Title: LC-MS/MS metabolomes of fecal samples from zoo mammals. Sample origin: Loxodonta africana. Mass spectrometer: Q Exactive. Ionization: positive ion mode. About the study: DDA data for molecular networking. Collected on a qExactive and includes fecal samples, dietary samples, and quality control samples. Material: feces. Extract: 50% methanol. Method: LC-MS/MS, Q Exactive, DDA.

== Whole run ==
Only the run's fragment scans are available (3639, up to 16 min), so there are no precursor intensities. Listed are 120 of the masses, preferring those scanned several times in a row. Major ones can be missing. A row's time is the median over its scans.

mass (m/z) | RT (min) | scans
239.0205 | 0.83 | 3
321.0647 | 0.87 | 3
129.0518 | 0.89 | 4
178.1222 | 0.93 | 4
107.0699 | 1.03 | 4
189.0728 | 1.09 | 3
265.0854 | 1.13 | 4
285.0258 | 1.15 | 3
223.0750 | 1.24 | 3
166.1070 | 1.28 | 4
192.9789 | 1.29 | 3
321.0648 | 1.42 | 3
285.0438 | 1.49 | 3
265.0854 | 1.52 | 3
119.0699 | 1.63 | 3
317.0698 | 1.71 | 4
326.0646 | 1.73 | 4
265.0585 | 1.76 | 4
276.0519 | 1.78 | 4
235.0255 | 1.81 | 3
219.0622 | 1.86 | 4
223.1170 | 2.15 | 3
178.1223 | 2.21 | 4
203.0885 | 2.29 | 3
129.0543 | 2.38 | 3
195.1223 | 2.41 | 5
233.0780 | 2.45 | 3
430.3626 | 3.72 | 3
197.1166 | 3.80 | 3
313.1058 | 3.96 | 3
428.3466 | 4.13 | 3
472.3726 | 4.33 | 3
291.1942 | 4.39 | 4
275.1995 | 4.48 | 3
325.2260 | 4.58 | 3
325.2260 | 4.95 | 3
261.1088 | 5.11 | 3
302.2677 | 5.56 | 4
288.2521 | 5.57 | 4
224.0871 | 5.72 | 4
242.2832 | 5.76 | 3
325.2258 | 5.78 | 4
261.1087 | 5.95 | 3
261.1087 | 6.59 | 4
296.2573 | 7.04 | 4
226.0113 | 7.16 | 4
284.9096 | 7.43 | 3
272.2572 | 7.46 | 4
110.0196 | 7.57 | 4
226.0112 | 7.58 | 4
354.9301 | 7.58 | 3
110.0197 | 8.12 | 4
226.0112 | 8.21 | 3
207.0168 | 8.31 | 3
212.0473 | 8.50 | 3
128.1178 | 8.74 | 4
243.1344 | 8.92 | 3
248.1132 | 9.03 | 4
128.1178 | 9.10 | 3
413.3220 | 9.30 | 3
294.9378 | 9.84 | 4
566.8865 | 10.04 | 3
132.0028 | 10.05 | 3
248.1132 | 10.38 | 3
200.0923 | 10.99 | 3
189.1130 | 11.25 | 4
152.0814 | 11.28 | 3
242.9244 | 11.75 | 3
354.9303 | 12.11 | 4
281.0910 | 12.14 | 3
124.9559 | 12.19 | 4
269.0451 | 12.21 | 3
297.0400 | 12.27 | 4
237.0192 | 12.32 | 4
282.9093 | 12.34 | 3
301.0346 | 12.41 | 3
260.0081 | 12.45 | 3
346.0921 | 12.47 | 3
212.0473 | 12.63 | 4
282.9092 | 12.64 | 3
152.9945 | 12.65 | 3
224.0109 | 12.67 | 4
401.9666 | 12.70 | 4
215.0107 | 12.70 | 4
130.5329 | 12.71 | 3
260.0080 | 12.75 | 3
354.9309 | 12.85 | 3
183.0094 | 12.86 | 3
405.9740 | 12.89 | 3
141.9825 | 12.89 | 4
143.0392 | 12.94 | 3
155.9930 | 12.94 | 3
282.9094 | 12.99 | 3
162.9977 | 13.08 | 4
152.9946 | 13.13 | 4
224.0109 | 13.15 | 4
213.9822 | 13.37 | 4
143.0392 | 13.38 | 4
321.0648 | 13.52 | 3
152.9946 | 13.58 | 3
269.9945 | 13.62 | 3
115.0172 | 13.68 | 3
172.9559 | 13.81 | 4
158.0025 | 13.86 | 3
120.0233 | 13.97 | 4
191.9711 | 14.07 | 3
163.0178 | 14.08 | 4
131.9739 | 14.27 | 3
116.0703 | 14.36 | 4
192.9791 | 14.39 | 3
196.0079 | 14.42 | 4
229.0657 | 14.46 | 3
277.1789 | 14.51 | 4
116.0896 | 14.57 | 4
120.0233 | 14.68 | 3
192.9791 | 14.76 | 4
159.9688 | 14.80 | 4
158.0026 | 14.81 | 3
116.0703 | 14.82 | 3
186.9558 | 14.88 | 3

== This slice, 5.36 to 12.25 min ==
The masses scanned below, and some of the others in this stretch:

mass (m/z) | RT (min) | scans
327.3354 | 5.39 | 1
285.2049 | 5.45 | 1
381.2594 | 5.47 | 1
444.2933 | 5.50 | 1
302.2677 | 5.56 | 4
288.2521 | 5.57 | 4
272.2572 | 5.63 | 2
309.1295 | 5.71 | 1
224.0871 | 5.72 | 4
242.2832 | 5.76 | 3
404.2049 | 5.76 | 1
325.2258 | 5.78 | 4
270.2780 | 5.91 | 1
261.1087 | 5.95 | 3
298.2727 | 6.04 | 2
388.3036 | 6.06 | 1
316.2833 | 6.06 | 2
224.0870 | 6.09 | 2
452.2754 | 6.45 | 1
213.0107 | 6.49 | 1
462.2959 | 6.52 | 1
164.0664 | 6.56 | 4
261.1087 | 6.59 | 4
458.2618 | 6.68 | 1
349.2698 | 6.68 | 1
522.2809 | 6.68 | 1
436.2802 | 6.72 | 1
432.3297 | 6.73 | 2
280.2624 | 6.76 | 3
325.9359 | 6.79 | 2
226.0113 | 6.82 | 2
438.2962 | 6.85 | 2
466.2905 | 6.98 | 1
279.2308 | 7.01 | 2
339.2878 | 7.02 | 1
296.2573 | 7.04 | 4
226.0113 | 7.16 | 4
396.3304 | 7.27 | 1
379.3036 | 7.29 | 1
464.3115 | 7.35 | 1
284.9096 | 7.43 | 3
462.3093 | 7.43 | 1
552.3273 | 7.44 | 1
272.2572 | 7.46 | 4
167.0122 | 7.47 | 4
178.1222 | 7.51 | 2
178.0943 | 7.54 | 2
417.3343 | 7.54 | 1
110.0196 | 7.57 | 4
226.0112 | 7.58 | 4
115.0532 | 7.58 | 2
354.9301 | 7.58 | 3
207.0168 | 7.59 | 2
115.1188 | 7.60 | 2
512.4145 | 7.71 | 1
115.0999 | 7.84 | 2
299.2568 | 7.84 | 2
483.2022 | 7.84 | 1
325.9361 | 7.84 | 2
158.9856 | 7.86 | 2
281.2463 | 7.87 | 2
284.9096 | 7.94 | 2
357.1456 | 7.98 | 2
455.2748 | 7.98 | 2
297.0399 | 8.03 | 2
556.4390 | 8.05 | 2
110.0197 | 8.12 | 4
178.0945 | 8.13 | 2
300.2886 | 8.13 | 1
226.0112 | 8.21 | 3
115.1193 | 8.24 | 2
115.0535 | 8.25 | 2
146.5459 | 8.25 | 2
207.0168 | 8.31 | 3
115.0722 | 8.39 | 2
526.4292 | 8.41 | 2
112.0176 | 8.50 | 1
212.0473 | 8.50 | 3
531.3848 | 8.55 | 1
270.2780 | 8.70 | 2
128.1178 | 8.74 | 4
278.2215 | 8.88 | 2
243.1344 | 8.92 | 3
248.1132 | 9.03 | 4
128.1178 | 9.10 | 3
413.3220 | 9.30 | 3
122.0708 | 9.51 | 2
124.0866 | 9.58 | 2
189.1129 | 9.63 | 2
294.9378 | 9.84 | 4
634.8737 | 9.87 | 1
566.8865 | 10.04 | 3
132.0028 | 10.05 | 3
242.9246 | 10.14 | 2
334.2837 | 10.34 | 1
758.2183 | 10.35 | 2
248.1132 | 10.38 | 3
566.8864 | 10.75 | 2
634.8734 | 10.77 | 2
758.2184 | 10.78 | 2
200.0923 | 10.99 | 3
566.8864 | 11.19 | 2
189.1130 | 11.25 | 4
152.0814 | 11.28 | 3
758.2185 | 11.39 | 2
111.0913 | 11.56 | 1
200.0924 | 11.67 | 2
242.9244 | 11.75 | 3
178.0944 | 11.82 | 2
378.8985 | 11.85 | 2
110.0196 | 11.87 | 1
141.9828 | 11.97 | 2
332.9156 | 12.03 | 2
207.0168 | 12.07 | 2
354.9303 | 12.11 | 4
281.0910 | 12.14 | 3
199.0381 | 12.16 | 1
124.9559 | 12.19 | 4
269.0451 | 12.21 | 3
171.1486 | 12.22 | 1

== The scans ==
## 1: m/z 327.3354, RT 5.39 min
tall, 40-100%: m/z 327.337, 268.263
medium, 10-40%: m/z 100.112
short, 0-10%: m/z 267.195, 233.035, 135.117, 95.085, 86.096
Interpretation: Likely formula C20H42N2O ([M+H]+, ion C20H43N2O+).
Peak assignments:
327.337 = C20H43N2O+ (precursor)
268.263 = C17H34NO+ (C3H9N lost)
135.117 = C10H15+
100.112 = C6H14N+
95.085 = C7H11+
86.096 = C5H12N+

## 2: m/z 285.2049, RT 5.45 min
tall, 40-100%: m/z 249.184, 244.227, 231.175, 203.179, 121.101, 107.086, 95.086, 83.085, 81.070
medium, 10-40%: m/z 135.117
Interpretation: Composition C16H29O4+; not identified further.
Peak assignments:
249.184 = C16H25O2+ (2 H2O lost)
231.175 = C16H23O+ (3 H2O lost)
203.179 = C15H23+
135.117 = C10H15+ (C6H14O4 lost)
121.101 = C9H13+ (C7H16O4 lost)
107.086 = C8H11+ (C8H18O4 lost)
95.086 = C7H11+ (C9H18O4 lost)
83.085 = C6H11+
81.070 = C6H9+

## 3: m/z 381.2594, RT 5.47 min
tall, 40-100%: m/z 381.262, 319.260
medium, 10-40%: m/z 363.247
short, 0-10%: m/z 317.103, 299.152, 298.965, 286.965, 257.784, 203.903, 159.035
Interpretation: Formula: undetermined. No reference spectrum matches.

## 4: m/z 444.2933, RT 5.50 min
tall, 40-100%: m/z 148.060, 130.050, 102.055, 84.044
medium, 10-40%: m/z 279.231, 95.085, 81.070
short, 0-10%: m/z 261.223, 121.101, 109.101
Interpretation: Tentatively 2-(17-carboxyheptadecanoylamino)pentanedioic acid, O=C(O)CCCCCCCCCCCCCCCCC(=O)NC(CCC(=O)O)C(=O)O or a related isomer (C23H41NO7, [M+H]+). Class: Carboxylic acids and derivatives.
Ranked candidates for C23H41NO7 [M+H]+:
0.17 2-(17-carboxyheptadecanoylamino)pentanedioic acid, O=C(O)CCCCCCCCCCCCCCCCC(=O)NC(CCC(=O)O)C(=O)O
0.05 O=C(O)CCC(NC(=O)CCCCCCCC1OC1CCCCCCCCO)C(=O)O (in silico)
0.04 CCCCCCC(O)CC1OC1CCCCCCCC(=O)NC(CCC(=O)O)C(=O)O (in silico)
0.74 something else
Peak assignments:
148.060 = C5H10NO4+
130.050 = C5H8NO3+
121.101 = C9H13+
109.101 = C8H13+
102.055 = C4H8NO2+
95.085 = C7H11+
84.044 = C4H6NO+
81.070 = C6H9+

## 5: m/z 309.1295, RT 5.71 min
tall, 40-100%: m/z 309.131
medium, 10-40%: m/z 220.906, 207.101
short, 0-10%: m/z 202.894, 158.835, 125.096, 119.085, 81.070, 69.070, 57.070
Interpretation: By mass alone: 125.096 C8H13O+, 119.085 C9H11+, 81.070 C6H9+, 69.070 C5H9+, 57.070 C4H9+. Formula: undetermined. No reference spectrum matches.

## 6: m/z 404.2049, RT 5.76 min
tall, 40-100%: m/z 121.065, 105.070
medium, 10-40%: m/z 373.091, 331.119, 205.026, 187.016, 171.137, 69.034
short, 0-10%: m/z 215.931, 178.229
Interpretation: Tentative composition C22H30NO6+.
Ranked candidates for C22H26O6 [M+NH4]+:
0.11 Cc1ccc(C2OC3COC(c4ccc(C)cc4)OC3C(C(O)CO)O2)cc1
0.89 something else
Peak assignments:
171.137 = C10H19O2+
121.065 = C8H9O+
105.070 = C8H9+
69.034 = C4H5O+

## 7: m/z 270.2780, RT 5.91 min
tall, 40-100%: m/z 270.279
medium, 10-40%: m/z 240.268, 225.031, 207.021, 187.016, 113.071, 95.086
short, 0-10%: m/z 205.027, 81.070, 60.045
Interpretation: Tentative composition C17H36NO+.

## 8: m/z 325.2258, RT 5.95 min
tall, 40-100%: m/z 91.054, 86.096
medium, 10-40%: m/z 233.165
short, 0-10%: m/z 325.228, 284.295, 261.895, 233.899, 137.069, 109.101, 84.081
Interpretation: Likely Denatonium, CC[N+](CC)(CC(=O)Nc1c(C)cccc1C)Cc1ccccc1 (C21H29N2O, [M]+).
Ranked candidates for C21H29N2O [M]+:
0.89 Denatonium, CC[N+](CC)(CC(=O)Nc1c(C)cccc1C)Cc1ccccc1
0.11 something else
Peak assignments:
325.228 = C21H29N2O+ (precursor)
233.165 = C14H21N2O+ (C7H8 lost)
91.054 = C7H7+ benzyl/tropylium
86.096 = C5H12N+

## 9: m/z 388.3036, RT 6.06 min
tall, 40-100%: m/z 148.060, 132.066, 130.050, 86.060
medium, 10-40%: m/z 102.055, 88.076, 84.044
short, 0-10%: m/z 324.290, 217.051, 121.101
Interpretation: Tentative composition C21H42NO5+.
Peak assignments:
324.290 = C20H38NO2+ (CH2O2 + H2O lost)
148.060 = C5H10NO4+
132.066 = C5H10NO3+
130.050 = C5H8NO3+
121.101 = C9H13+
102.055 = C4H8NO2+
88.076 = C4H10NO+
86.060 = C4H8NO+
84.044 = C4H6NO+

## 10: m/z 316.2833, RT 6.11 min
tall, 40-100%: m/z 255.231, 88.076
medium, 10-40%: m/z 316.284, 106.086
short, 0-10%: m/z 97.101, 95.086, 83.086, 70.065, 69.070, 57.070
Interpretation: Tentatively N,N-bis(2-hydroxyethyl)tetradecanamide, CCCCCCCCCCCCCC(=O)N(CCO)CCO or a related isomer (C18H37NO3, [M+H]+). Class: Fatty Acyls.
Peak assignments:
316.284 = C18H38NO3+ (precursor)
255.231 = C16H31O2+ (C2H7NO lost)
106.086 = C4H12NO2+
97.101 = C7H13+
95.086 = C7H11+
88.076 = C4H10NO+
83.086 = C6H11+
70.065 = C4H8N+
69.070 = C5H9+
57.070 = C4H9+

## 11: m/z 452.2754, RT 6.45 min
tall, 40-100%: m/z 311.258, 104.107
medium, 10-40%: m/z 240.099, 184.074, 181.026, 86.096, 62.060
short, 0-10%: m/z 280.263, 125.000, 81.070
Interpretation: Composition C21H43NO7P+; not identified further. Class: Glycerophospholipids.
Peak assignments:
311.258 = C19H35O3+ (C2H8NO4P lost)
280.263 = C18H34NO+ (C3H9O6P lost)
240.099 = C8H19NO5P+
184.074 = C5H15NO4P+
181.026 = C5H10O5P+
125.000 = C2H6O4P+
104.107 = C5H14NO+
86.096 = C5H12N+
81.070 = C6H9+
62.060 = C2H8NO+

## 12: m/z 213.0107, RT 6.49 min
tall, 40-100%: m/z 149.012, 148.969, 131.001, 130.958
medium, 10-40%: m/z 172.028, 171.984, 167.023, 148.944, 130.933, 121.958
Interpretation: Formula: undetermined. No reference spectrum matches.

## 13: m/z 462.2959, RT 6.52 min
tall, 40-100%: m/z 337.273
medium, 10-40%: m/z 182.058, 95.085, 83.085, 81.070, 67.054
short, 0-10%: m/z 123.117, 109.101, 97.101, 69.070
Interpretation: Likely the lipid LPE O-18:3 (C23H44NO6P, [M+H]+).
Peak assignments:
337.273 = C21H37O3+ (C2H8NO3P lost)
182.058 = C5H13NO4P+
123.117 = C9H15+
109.101 = C8H13+
97.101 = C7H13+
95.085 = C7H11+
83.085 = C6H11+
81.070 = C6H9+
69.070 = C5H9+
67.054 = C5H7+

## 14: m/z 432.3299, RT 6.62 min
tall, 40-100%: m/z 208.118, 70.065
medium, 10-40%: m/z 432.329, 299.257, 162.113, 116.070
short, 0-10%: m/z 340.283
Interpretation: Tentative composition C23H46NO6+.
Peak assignments:
432.329 = C23H46NO6+ (precursor)
299.257 = C18H35O3+ (C5H11NO3 lost)
208.118 = C8H18NO5+
162.113 = C7H16NO3+
116.070 = C5H10NO2+
70.065 = C4H8N+

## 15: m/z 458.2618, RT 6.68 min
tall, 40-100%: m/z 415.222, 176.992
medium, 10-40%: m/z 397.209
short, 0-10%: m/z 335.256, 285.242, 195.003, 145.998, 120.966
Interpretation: A weak lead: LPE O-16:2, C21H42NO6P, [M+Na]+.
Peak assignments:
415.222 = C19H37NaO6P+ (C2H5N lost)
335.256 = C19H36NaO3+ (C2H6NO3P lost)
285.242 = C17H33O3+ (C4H9NNaO3P lost)
195.003 = C3H9NaO6P+
176.992 = C3H7NaO5P+

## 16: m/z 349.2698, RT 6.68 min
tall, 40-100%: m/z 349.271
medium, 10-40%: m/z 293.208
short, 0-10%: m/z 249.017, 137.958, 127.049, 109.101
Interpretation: Tentative composition C20H38NaO3+.
Peak assignments:
349.271 = C20H38NaO3+ (precursor)
293.208 = C16H30NaO3+ (C4H8 lost)
109.101 = C8H13+

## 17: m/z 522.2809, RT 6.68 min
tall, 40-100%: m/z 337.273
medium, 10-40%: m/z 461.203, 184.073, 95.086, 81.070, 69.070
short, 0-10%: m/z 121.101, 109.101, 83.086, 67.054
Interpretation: Likely the lipid LPS 18:2 (C24H44NO9P, [M+H]+).
Peak assignments:
337.273 = C21H37O3+ (C3H8NO6P lost)
184.073 = C5H15NO4P+
121.101 = C9H13+
109.101 = C8H13+
95.086 = C7H11+
83.086 = C6H11+
81.070 = C6H9+
69.070 = C5H9+
67.054 = C5H7+

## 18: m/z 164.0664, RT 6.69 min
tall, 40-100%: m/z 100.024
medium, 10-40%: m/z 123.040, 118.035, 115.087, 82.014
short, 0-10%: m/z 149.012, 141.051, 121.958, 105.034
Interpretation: Probably not a sample metabolite as such: magnesium adduct ion, MgC6H10N3O+.

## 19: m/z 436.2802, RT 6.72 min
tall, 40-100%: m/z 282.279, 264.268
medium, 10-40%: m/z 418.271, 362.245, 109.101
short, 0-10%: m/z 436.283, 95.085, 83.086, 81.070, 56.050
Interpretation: Elutes with scan 15, and together they fit one molecule, C21H42NO6P, as [M+Na]+ there and [M+H]+ here. A weak lead: LPE O-16:2, C21H42NO6P, [M+H]+.
Peak assignments:
436.283 = C21H43NO6P+ (precursor)
418.271 = C21H41NO5P+ (H2O lost)
362.245 = C18H37NO4P+ (C3H6O2 lost)
282.279 = C18H36NO+ (C3H7O5P lost)
264.268 = C18H34N+ (C3H9O6P lost)
109.101 = C8H13+
95.085 = C7H11+
83.086 = C6H11+
81.070 = C6H9+
56.050 = C3H6N+

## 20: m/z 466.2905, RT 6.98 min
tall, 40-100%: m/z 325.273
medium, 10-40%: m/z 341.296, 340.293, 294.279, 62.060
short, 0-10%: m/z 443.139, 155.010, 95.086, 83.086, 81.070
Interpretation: [M+H]+ of LPE 17:1, C22H44NO7P (rule-based lipid annotation).
Peak assignments:
325.273 = C20H37O3+ (C2H8NO4P lost)
294.279 = C19H36NO+ (C3H9O6P lost)
155.010 = C3H8O5P+
95.086 = C7H11+
81.070 = C6H9+
62.060 = C2H8NO+

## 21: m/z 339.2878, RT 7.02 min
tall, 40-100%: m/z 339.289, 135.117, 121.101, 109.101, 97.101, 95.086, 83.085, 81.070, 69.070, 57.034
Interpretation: Composition C21H39O3+; not identified further. Class: Glycerolipids.
Peak assignments:
339.289 = C21H39O3+ (precursor)
135.117 = C10H15+
121.101 = C9H13+
109.101 = C8H13+
97.101 = C7H13+
95.086 = C7H11+
83.085 = C6H11+
81.070 = C6H9+
69.070 = C5H9+
57.034 = C3H5O+

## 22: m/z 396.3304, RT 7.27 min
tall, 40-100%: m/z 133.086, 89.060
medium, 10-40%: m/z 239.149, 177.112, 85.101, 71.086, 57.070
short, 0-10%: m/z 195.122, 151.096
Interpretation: Likely formula C20H42O6 ([M+NH4]+, ion C20H46NO6+). Class: Organooxygen compounds.
Ranked candidates for C20H42O6 [M+NH4]+:
0.14 2-[2-[2-[2-(2-decoxyethoxy)ethoxy]ethoxy]ethoxy]ethanol, CCCCCCCCCCOCCOCCOCCOCCOCCO
0.13 CCCCCCCCC(C)OCCOCCOCCOCCOCCO
0.04 CCCCCCC(C)CCOCCOCCOCCOCCOCCO
0.03 CCCCCCCC(CC)OCCOCCOCCOCCOCCO
0.66 something else
Peak assignments:
239.149 = C10H23O6+ (C10H23N lost)
177.112 = C8H17O4+
151.096 = C6H15O4+
133.086 = C6H13O3+
89.060 = C4H9O2+
85.101 = C6H13+
71.086 = C5H11+
57.070 = C4H9+

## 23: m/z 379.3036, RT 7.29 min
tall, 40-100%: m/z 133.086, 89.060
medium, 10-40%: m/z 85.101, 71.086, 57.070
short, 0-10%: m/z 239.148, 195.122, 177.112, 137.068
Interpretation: Comes out with scan 22, and together they fit one molecule, C20H42O6, as [M+NH4]+ there and [M+H]+ here. Tentatively 2-[2-[2-[2-(2-decoxyethoxy)ethoxy]ethoxy]ethoxy]ethanol, CCCCCCCCCCOCCOCCOCCOCCOCCO or a related isomer (C20H42O6, [M+H]+). Class: Organooxygen compounds.
Peak assignments:
133.086 = C6H13O3+
89.060 = C4H9O2+
85.101 = C6H13+
71.086 = C5H11+
57.070 = C4H9+

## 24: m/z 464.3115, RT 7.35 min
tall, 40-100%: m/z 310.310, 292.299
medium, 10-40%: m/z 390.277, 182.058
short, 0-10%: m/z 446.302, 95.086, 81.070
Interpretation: Level 3: C23H46NO6P | [M+H]+ | LPE O-18:2 or isomer. Belongs to ether lysophosphatidylethanolamine.
Peak assignments:
446.302 = C23H45NO5P+ (H2O lost)
390.277 = C20H41NO4P+ (C3H6O2 lost)
310.310 = C20H40NO+ (C3H7O5P lost)
292.299 = C20H38N+ (C3H9O6P lost)
95.086 = C7H11+
81.070 = C6H9+

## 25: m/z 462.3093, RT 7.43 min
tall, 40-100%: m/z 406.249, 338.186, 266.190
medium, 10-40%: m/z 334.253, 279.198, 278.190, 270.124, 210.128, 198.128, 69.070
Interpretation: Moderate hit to echinulin, C=CC(C)(C)c1[nH]c2c(CC=C(C)C)cc(CC=C(C)C)cc2c1CC1NC(=O)C(C)NC1=O; C29H39N3O2 as [M+H]+. The formula is firmer than the structure.
Peak assignments:
406.249 = C25H32N3O2+ (C4H8 lost)
338.186 = C20H24N3O2+ (C9H16 lost)
334.253 = C24H32N+ (C5H8N2O2 lost)
279.198 = C20H25N+•
278.190 = C20H24N+ (C9H16N2O2 lost)
270.124 = C15H16N3O2+ (C14H24 lost)
266.190 = C19H24N+ (C10H16N2O2 lost)
210.128 = C15H16N+
198.128 = C14H16N+

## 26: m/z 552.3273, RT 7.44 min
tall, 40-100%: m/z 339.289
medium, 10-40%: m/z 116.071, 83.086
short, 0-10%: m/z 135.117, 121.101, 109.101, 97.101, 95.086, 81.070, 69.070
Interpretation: Likely formula C26H50NO9P ([M+H]+, ion C26H51NO9P+). Class: Glycerophospholipids.
Ranked candidates for C26H50NO9P [M+H]+:
0.06 CCCCCCCCC=CCCCCCCCC(=O)OCC(COCC)OP(=O)(O)OCC(N)C(=O)O
0.04 CCCCCCCCC=CCCCCCCCC(=O)OCC(O)COP(=O)(O)OCC(N)C(=O)OCC (in silico)
0.90 something else
Peak assignments:
339.289 = C21H39O3+
135.117 = C10H15+
121.101 = C9H13+
116.071 = C5H10NO2+
109.101 = C8H13+
97.101 = C7H13+
95.086 = C7H11+
83.086 = C6H11+
81.070 = C6H9+
69.070 = C5H9+

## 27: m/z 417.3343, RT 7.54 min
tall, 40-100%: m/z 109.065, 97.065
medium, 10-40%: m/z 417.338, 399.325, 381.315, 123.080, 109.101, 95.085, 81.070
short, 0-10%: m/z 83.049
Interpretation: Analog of testosterone 4-methylvalerate (CC(C)CCC(=O)OC1CCC2C3CCC4=CC(=O)CCC4(C)C3CCC12C); mass difference +30.0470, +C2H6. So [M+H]+ of C27H44O3. The link is tentative.
Peak assignments:
417.338 = C27H45O3+ (precursor)
123.080 = C8H11O+
109.101 = C8H13+
109.065 = C7H9O+
97.065 = C6H9O+
95.085 = C7H11+
83.049 = C5H7O+
81.070 = C6H9+

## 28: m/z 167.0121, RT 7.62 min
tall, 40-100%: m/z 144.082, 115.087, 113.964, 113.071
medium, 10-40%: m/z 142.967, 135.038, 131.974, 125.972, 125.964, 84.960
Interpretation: Likely inorganic or metal-containing ion. This scan alone may not settle the call.

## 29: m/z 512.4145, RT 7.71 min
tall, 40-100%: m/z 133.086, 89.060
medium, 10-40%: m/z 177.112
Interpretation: Likely formula C26H54O8 ([M+NH4]+, ion C26H58NO8+). Class: Organooxygen compounds.
Ranked candidates for C26H54O8 [M+NH4]+:
0.32 Dodecylheptaglycol, CCCCCCCCCCCCOCCOCCOCCOCCOCCOCCOCCO
0.04 CCCCCCCCCCC(C)OCCOCCOCCOCCOCCOCCOCCO (in silico)
0.64 something else
Peak assignments:
177.112 = C8H17O4+
133.086 = C6H13O3+
89.060 = C4H9O2+

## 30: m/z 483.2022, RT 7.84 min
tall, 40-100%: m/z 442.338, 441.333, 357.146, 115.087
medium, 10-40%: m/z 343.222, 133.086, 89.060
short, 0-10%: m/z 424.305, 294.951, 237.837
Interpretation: By mass alone: 133.086 C6H13O3+, 115.087 C5H11N2O+, 89.060 C4H9O2+. Formula: undetermined. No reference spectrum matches.

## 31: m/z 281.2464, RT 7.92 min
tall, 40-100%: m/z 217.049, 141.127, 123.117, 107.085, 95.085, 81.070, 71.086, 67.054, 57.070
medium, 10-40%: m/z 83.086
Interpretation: Composition C18H33O2+; not identified further.
Peak assignments:
141.127 = C9H17O+ (C9H16O lost)
123.117 = C9H15+ (C9H18O2 lost)
107.085 = C8H11+ (C10H22O2 lost)
95.085 = C7H11+ (C11H22O2 lost)
83.086 = C6H11+ (C12H22O2 lost)
81.070 = C6H9+
71.086 = C5H11+
67.054 = C5H7+
57.070 = C4H9+

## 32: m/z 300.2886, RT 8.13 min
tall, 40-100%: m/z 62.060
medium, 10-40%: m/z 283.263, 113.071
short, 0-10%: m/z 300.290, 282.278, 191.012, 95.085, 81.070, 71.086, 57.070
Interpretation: NAE 16:0, C18H37NO2, [M+H]+; N-acylethanolamine by its class-specific fragments.
Peak assignments:
300.290 = C18H38NO2+ (precursor)
283.263 = C18H35O2+ (NH3 lost)
95.085 = C7H11+
81.070 = C6H9+
71.086 = C5H11+
62.060 = C2H8NO+

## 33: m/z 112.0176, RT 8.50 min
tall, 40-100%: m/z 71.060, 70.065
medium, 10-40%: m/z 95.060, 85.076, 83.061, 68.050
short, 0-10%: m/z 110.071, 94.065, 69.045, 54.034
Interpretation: Formula: undetermined. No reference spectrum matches.

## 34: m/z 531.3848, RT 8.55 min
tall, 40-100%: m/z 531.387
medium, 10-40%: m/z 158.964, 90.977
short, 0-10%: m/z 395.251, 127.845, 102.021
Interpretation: Composition C27H56NaO8+; not identified further. This ion alone may not settle the call.

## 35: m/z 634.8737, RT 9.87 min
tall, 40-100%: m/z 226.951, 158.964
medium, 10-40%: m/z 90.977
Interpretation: Likely salt cluster ion.

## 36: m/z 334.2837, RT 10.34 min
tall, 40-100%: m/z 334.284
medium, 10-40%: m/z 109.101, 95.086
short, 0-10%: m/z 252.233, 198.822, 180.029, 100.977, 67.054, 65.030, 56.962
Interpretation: Tentative composition C20H36N3O+. This scan alone may not settle the call.
Peak assignments:
334.284 = C20H36N3O+ (precursor)
109.101 = C8H13+
95.086 = C7H11+
67.054 = C5H7+

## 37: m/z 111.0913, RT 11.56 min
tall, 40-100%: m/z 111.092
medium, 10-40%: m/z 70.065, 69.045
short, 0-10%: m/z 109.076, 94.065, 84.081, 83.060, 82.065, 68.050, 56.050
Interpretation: Composition C6H11N2+; not identified further.
Peak assignments:
111.092 = C6H11N2+ (precursor)
94.065 = C6H8N+ (NH3 lost)
84.081 = C5H10N+ (HCN lost)
83.060 = C4H7N2+ (C2H4 lost)
82.065 = C5H8N+ (CH3N lost)
70.065 = C4H8N+ (C2H3N lost)
69.045 = C3H5N2+ (C3H6 lost)
68.050 = C4H6N+ (C2H5N lost)
56.050 = C3H6N+ (C3H5N lost)

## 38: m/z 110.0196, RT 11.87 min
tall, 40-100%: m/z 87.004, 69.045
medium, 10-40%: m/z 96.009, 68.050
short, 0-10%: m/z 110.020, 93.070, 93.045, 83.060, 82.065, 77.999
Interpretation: Likely inorganic or metal-containing ion. This scan alone may not settle the call.

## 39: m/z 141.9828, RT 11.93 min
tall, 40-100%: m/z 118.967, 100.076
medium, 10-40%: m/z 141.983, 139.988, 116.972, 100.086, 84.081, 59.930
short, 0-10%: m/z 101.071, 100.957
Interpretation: Likely inorganic or metal-containing ion. This scan alone may not settle the call.

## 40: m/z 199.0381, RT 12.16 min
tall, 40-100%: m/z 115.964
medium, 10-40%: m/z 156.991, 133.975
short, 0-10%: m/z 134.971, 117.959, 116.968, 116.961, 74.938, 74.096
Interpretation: Likely inorganic or metal-containing ion.

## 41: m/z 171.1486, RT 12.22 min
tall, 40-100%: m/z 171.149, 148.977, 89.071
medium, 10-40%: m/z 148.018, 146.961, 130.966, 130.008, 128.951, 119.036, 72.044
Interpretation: Tentative composition C9H19N2O+.

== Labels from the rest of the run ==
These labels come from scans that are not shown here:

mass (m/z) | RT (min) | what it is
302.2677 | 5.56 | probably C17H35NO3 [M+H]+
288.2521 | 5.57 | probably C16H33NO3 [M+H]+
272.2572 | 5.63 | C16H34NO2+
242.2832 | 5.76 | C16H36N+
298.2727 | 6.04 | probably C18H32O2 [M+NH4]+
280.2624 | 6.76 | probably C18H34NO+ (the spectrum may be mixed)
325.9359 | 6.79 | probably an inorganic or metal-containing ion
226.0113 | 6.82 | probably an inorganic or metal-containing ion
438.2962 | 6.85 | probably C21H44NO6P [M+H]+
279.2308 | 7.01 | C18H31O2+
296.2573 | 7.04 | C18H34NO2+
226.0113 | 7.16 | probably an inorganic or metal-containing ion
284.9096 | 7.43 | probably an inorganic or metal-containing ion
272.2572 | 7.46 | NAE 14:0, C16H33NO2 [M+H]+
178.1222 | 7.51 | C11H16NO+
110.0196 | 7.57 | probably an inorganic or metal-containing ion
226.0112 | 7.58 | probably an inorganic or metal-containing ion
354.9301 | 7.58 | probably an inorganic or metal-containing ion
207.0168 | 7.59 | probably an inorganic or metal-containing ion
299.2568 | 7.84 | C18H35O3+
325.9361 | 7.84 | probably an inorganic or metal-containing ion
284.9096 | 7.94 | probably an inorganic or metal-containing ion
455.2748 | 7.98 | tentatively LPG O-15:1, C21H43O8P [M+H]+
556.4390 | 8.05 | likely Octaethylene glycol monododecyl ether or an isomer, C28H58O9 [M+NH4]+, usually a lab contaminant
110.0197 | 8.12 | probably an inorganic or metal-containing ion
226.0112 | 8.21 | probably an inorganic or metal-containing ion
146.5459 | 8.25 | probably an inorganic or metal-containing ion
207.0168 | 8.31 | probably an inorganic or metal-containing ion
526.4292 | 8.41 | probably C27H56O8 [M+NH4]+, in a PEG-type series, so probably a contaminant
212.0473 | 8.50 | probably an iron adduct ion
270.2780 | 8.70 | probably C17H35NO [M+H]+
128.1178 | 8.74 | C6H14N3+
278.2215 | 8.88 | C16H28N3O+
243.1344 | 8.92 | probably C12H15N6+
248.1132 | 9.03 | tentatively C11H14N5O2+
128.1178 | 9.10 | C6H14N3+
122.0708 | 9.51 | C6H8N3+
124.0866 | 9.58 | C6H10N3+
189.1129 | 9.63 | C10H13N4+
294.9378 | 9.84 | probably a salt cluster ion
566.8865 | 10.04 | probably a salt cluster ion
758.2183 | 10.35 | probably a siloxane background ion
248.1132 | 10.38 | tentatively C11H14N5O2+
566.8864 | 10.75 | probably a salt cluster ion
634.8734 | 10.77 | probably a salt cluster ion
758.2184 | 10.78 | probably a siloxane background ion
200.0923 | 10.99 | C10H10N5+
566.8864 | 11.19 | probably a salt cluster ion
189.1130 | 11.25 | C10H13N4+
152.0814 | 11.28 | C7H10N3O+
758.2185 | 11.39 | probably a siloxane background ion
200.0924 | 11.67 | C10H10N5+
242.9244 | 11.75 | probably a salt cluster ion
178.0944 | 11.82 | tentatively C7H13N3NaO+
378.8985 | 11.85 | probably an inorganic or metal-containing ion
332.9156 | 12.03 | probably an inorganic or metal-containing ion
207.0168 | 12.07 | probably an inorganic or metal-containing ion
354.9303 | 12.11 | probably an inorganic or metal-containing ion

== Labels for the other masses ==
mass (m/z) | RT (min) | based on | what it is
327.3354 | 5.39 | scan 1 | probably C20H42N2O [M+H]+
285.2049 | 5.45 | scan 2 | C16H29O4+
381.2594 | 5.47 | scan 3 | unlabelled
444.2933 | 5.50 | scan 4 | tentatively 2-(17-carboxyheptadecanoylamino)pentanedioic acid or an isomer, C23H41NO7 [M+H]+
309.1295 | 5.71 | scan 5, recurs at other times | unlabelled (perhaps background, or a peak's tail)
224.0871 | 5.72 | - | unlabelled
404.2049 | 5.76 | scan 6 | tentatively C22H30NO6+
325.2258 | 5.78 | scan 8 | likely Denatonium, C21H29N2O [M]+, usually a lab contaminant
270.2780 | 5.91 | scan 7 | tentatively C17H36NO+
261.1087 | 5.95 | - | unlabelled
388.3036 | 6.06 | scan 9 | tentatively C21H42NO5+
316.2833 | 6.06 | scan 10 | tentatively N,N-bis(2-hydroxyethyl)tetradecanamide or an isomer, C18H37NO3 [M+H]+, usually a lab contaminant
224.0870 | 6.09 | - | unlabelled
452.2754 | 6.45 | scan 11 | C21H43NO7P+
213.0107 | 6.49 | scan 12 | unlabelled
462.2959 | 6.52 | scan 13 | likely LPE O-18:3, C23H44NO6P [M+H]+
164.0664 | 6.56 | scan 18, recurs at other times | probably a magnesium adduct ion (perhaps background, or a peak's tail)
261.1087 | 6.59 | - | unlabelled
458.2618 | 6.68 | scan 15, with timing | probably [M+Na]+ of the molecule that gives 436.2802 (tentatively LPE O-16:2)
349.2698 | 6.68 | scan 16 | tentatively C20H38NaO3+
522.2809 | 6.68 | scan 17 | likely LPS 18:2, C24H44NO9P [M+H]+
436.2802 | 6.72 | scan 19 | tentatively LPE O-16:2, C21H42NO6P [M+H]+
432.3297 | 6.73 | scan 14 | tentatively C23H46NO6+
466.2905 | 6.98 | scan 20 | LPE 17:1, C22H44NO7P [M+H]+
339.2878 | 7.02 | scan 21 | C21H39O3+
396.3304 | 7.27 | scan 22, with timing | probably [M+NH4]+ of the molecule that gives 379.3036 (C20H42O6), usually a lab contaminant
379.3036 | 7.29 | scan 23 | tentatively 2-[2-[2-[2-(2-decoxyethoxy)ethoxy]ethoxy]ethoxy]ethanol or an isomer, C20H42O6 [M+H]+, usually a lab contaminant
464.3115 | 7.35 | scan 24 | tentatively LPE O-18:2 or an isomer, C23H46NO6P [M+H]+
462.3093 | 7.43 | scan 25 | tentatively echinulin or an isomer, C29H39N3O2 [M+H]+
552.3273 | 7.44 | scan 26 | probably C26H50NO9P [M+H]+
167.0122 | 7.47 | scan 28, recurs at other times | probably an inorganic or metal-containing ion (perhaps background, or a peak's tail)
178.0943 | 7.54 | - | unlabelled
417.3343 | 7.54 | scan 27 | probably C27H44O3 [M+H]+
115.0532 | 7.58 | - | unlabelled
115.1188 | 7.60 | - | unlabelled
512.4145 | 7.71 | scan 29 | probably C26H54O8 [M+NH4]+, in a PEG-type series, so probably a contaminant
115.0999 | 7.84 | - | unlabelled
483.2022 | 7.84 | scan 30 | unlabelled
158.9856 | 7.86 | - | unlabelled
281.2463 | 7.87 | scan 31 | C18H33O2+
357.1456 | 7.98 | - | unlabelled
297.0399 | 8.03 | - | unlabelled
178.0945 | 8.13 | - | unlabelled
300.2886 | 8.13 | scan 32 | NAE 16:0, C18H37NO2 [M+H]+
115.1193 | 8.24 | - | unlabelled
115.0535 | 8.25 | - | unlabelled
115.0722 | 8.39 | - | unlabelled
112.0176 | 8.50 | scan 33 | unlabelled
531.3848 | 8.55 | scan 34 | probably C27H56NaO8+
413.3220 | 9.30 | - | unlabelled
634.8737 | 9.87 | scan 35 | probably a salt cluster ion
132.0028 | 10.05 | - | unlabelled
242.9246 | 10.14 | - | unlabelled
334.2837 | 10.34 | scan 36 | tentatively C20H36N3O+
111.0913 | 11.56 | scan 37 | C6H11N2+
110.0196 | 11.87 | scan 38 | probably an inorganic or metal-containing ion
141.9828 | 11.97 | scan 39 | probably an inorganic or metal-containing ion
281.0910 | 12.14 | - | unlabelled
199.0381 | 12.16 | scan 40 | probably an inorganic or metal-containing ion
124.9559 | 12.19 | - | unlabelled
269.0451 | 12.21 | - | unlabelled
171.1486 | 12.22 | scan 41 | tentatively C9H19N2O+

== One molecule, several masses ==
- At 6.72 min, 2 masses probably come from one molecule, tentatively LPE O-16:2 (C21H42NO6P): 436.2802 [M+H]+ and 458.2618 [M+Na]+.
- At 7.29 min, 2 masses probably come from one molecule, tentatively 2-[2-[2-[2-(2-decoxyethoxy)ethoxy]ethoxy]ethoxy]ethanol or an isomer (C20H42O6), usually a lab contaminant: 379.3036 [M+H]+ and 396.3304 [M+NH4]+.